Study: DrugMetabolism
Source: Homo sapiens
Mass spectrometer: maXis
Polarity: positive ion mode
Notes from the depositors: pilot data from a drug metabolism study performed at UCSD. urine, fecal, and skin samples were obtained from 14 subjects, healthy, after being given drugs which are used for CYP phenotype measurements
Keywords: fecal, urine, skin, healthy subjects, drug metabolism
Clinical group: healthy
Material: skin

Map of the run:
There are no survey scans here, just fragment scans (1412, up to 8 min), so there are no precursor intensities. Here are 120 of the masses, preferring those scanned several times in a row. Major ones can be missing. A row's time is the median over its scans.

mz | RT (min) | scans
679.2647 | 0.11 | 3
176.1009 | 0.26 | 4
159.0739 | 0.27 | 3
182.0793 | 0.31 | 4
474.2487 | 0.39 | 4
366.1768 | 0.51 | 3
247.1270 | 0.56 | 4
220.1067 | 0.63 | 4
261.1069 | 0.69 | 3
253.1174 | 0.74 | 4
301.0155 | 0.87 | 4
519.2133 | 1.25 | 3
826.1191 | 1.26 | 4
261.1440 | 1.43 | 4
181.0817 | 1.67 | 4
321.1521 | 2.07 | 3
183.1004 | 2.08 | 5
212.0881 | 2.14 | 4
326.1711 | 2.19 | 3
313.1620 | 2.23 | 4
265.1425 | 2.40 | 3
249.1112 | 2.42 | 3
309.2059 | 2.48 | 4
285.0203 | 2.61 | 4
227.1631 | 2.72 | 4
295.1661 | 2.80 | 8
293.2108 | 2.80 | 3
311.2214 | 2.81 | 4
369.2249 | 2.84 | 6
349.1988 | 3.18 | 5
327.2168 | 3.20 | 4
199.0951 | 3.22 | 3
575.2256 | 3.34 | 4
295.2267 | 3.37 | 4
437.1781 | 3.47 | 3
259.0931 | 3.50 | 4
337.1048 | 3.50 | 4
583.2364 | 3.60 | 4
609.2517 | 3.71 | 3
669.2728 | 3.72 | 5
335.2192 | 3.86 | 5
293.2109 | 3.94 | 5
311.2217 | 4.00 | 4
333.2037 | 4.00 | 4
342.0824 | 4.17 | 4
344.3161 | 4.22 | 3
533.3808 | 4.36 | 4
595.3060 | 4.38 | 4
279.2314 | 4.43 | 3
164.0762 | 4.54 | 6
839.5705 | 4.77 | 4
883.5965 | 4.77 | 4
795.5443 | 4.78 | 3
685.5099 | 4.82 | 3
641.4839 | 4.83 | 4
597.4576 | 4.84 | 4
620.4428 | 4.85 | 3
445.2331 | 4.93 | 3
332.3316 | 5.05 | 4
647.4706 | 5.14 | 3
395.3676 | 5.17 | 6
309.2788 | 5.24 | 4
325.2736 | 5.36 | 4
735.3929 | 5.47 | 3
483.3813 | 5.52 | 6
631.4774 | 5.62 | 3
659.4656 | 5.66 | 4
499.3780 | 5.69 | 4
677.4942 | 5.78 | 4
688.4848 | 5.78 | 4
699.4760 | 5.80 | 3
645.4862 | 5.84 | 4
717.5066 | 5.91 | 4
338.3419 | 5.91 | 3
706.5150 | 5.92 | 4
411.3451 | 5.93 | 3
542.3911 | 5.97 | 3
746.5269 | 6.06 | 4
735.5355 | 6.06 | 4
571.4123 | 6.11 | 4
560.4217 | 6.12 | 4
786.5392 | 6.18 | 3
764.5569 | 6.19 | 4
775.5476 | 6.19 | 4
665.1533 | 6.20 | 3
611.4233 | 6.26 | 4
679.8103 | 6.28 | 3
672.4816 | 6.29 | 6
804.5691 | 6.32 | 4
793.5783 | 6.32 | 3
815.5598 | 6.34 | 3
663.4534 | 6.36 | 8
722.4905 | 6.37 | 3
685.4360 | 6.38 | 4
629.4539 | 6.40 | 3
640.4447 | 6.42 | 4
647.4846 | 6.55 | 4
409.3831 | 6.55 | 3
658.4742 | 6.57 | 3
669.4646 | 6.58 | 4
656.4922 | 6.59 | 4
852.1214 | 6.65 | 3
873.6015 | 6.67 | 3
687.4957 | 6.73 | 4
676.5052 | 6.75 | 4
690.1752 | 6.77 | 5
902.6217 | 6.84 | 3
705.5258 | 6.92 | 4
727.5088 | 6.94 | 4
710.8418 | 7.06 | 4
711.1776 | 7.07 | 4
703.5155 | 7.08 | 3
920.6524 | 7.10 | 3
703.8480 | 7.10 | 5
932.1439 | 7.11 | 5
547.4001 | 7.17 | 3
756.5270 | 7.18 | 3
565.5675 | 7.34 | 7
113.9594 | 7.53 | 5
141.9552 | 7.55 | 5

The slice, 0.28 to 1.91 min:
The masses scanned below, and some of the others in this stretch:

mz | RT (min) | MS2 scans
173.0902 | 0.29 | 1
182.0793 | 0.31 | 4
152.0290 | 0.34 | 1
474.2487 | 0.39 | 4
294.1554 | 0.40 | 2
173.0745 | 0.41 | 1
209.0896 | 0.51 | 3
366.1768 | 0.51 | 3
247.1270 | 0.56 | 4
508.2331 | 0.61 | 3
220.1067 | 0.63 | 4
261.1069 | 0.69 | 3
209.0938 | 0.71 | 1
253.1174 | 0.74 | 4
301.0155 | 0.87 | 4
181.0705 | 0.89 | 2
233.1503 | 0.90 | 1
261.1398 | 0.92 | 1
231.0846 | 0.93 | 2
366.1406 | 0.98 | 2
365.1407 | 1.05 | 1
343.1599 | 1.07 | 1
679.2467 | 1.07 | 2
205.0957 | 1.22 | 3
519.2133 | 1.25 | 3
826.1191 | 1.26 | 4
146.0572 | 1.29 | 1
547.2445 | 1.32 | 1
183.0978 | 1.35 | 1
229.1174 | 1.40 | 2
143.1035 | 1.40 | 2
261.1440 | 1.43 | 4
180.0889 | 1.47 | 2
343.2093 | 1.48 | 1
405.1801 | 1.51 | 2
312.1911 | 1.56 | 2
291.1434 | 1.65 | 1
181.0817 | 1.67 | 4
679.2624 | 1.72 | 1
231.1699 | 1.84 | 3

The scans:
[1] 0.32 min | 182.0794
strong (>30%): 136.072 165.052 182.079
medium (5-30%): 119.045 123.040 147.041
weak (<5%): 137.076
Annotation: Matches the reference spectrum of Tyrosine. Formula C9H11NO3, ion [M+H]+, structure NC(Cc1ccc(O)cc1)C(=O)O. Compound class: Organic acids and derivatives / Carboxylic acids and derivatives.
Annotated peaks:
  165.052 = C9H9O3+ (NH3 lost)
  182.079 = precursor

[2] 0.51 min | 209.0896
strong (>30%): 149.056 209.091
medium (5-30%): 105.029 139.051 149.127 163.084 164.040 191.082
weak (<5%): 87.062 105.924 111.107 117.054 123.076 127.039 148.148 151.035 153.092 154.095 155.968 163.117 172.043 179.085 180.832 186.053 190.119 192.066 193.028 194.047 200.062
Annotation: Best ion formula, uncertain: C10H13N2O3+. This scan alone may not settle the call.

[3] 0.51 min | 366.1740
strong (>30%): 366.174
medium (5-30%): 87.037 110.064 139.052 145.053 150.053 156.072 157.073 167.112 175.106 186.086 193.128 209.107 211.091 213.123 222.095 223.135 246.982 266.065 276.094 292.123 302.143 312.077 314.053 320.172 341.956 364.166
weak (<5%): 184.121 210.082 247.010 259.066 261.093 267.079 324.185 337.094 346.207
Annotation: Ion C16H24N5O5+, likely [M+H-H2O]+ of C16H25N5O6; structure open. This scan alone may not settle the call. (p = 0.73).
Chance of each structure:
  30% CC(C)C(NC(=O)C(N)CCC(=O)O)C(=O)NC(Cc1cnc[nH]1)C(=O)O as [M+H-H2O]+
  5% CC(C)C(NC(=O)C1CCC(=O)N1)C(=O)NC(Cc1cnc[nH]1)C(=O)O as [M+H]+ (in silico)
  65% other
Annotated peaks:
  150.053 = C8H8NO2+
  167.112 = C4H15N4O3+ (C12H9NO2 lost)
  175.106 = C7H15N2O3+ (C9H9N3O2 lost)
  186.086 = C7H12N3O3+ (C9H12N2O2 lost)
  193.128 = C6H17N4O3+ (C10H7NO2 lost)
  209.107 = C14H13N2+
  213.123 = C10H17N2O3+ (C6H7N3O2 lost)
  276.094 = C13H14N3O4+ (C3H10N2O lost)
  302.143 = C11H20N5O5+ (C5H4 lost)
  320.172 = C15H22N5O3+ (CH2O2 lost)
  366.174 = precursor

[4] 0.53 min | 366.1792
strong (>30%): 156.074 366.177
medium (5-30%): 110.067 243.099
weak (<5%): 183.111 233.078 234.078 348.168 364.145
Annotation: Best ion formula, uncertain: C16H24N5O5+. (p = 0.85).
Annotated peaks:
  183.111 = C9H15N2O2+ (C7H9N3O3 lost)
  348.168 = C16H22N5O4+ (H2O lost)
  366.177 = precursor

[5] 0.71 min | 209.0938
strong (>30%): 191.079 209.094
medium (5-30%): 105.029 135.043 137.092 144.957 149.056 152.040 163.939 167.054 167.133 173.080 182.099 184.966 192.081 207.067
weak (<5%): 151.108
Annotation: Best ion formula, uncertain: C10H13N2O3+. This scan alone may not settle the call. (p = 0.73).
Chance of each structure for C10H12N2O3 [M+H]+:
  10% 2,3-dihydro-1,4-benzodioxin-6-ylmethylurea, NC(=O)NCc1ccc2c(c1)OCCO2
  90% other
Annotated peaks:
  105.029 = C2H5N2O3+ (C8H8 lost)
  135.043 = C8H7O2+ (C2H6N2O lost)
  191.079 = C10H11N2O2+ (H2O lost)

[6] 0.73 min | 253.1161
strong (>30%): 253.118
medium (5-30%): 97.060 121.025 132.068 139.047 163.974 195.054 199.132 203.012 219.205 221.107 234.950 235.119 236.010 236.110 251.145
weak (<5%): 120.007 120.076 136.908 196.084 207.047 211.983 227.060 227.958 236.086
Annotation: Best ion formula, uncertain: C12H17N2O4+. This scan alone may not settle the call.

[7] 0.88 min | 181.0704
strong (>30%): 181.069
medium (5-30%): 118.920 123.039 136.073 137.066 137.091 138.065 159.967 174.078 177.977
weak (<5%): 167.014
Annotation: Best ion formula, uncertain: C7H9N4O2+. This scan alone may not settle the call.

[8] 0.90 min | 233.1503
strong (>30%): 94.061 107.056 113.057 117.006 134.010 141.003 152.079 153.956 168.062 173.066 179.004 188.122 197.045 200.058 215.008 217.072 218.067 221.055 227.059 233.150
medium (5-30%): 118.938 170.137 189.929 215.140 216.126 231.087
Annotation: Best ion formula, uncertain: C10H21N2O4+. This scan alone may not settle the call.

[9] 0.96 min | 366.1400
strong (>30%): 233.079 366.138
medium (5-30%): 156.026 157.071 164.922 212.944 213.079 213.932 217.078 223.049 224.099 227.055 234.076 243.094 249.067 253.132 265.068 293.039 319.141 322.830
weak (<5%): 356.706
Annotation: No annotation.

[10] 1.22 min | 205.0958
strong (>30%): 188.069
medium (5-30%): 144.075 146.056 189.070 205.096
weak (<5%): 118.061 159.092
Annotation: Neutral formula C11H12N2O2 ([M+H]+); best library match Tryptophan, SMILES NC(Cc1c[nH]c2ccccc12)C(=O)O. The isomer O=C(O)CNCc1c[nH]c2ccccc12 fits about as well. Belongs to Organoheterocyclic compounds > Indoles and derivatives.
Annotated peaks:
  159.092 = C10H11N2+ (CH2O2 lost)
  188.069 = C11H10NO2+ (NH3 lost)
  205.096 = precursor

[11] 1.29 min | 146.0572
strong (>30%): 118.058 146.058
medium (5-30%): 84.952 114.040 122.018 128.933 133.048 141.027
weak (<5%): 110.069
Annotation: Best ion formula, uncertain: C7H9NNaO+. This scan alone may not settle the call.

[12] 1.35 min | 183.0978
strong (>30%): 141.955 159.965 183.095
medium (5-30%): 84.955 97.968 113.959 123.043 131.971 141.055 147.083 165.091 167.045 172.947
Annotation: Reads as inorganic or metal-containing ion. (p = 0.80)

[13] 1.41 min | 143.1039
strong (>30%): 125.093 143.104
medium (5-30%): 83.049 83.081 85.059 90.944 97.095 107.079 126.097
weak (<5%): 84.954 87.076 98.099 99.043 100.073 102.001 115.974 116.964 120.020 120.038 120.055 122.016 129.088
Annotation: Best ion formula, uncertain: C6H16NaO2+. This ion alone may not settle the call.

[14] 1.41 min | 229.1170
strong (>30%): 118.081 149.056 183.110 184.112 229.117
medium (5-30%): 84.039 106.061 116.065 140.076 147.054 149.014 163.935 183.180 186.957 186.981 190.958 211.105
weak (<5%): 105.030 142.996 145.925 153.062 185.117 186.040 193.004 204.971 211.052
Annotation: Ion C10H17N2O4+, likely [M+H]+ of C10H16N2O4; structure open. This scan alone may not settle the call. (p = 0.83).
Chance of each structure for C10H16N2O4 [M+H]+:
  35% Pyroglutamylvaline, CC(C)C(NC(=O)C1CCC(=O)N1)C(=O)O
  65% other
Annotated peaks:
  105.030 = C2H5N2O3+ (C8H12O lost)
  147.054 = C8H7N2O+
  149.056 = C4H9N2O4+ (C6H8 lost)
  183.110 = C9H15N2O2+ (CH2O2 lost)
  211.105 = C10H15N2O3+ (H2O lost)
  229.117 = precursor

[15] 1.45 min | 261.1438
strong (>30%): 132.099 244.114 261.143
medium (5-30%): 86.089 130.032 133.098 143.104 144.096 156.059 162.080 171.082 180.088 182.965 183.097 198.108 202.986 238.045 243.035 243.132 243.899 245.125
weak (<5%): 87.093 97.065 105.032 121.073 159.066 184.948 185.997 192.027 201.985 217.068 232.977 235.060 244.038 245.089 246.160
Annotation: The ion is C11H21N2O5+. This scan alone may not settle the call.

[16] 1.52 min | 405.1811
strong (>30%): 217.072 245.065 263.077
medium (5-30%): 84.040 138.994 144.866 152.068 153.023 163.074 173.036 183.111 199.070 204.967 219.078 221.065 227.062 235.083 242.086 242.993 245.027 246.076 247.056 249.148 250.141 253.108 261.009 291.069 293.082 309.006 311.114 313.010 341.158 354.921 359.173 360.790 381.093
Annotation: Best ion formula, uncertain: C24H25N2O4+. This scan alone may not settle the call. (p = 0.75).
Annotated peaks:
  163.074 = C10H11O2+
  183.111 = C9H15N2O2+
  199.070 = C8H11N2O4+
  246.076 = C13H12NO4+ (C11H13N lost)
  250.141 = C14H20NO3+ (C10H5NO lost)
  293.082 = C18H13O4+ (C6H12N2 lost)
  311.114 = C21H15N2O+
  359.173 = C23H23N2O2+ (CH2O2 lost)

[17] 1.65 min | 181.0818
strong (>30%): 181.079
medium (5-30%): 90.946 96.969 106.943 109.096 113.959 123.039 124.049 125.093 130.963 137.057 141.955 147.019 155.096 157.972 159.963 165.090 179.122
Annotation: Reads as inorganic or metal-containing ion. This scan alone may not settle the call. (p = 0.69)

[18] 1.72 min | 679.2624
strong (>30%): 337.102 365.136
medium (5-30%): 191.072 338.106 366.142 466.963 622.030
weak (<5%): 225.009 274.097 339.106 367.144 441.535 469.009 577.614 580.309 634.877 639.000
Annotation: No annotation.

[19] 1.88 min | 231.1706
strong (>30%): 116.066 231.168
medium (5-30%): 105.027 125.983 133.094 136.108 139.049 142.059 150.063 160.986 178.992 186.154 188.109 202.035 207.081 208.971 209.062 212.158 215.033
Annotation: Best ion formula, uncertain: C11H23N2O3+. This scan alone may not settle the call. Much of the strong signal is not assigned to this ion.

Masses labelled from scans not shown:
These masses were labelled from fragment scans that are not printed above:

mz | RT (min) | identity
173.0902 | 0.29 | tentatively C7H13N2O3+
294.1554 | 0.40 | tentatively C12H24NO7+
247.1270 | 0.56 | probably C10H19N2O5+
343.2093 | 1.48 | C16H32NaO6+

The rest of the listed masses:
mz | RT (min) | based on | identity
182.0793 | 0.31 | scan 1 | putatively Tyrosine, C9H11NO3 [M+H]+
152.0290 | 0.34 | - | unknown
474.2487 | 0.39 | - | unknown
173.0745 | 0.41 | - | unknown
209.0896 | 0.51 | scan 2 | tentatively C10H13N2O3+
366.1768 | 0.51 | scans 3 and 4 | probably C16H25N5O6 [M+H-H2O]+
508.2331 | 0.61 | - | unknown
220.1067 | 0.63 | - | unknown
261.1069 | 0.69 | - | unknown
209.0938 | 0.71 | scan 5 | tentatively C10H13N2O3+
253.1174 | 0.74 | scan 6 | tentatively C12H17N2O4+
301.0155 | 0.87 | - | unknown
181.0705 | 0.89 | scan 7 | tentatively C7H9N4O2+
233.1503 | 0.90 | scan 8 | tentatively C10H21N2O4+
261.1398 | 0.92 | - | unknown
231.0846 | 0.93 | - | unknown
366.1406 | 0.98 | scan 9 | unknown
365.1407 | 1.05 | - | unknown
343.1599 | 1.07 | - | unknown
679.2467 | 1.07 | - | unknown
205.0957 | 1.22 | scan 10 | putatively Tryptophan or an isomer, C11H12N2O2 [M+H]+
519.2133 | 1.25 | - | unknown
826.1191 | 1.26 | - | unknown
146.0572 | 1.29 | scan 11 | tentatively C7H9NNaO+
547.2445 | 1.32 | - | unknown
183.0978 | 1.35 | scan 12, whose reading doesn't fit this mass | unknown
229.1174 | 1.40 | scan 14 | probably C10H16N2O4 [M+H]+
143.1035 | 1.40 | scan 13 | tentatively C6H16NaO2+
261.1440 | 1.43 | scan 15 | probably C11H21N2O5+
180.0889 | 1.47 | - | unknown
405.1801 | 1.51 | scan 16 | tentatively C24H25N2O4+
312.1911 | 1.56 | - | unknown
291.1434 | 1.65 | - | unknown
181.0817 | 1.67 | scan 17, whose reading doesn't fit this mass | unknown
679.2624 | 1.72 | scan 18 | unknown
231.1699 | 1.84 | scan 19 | tentatively C11H23N2O3+ (the spectrum may be mixed)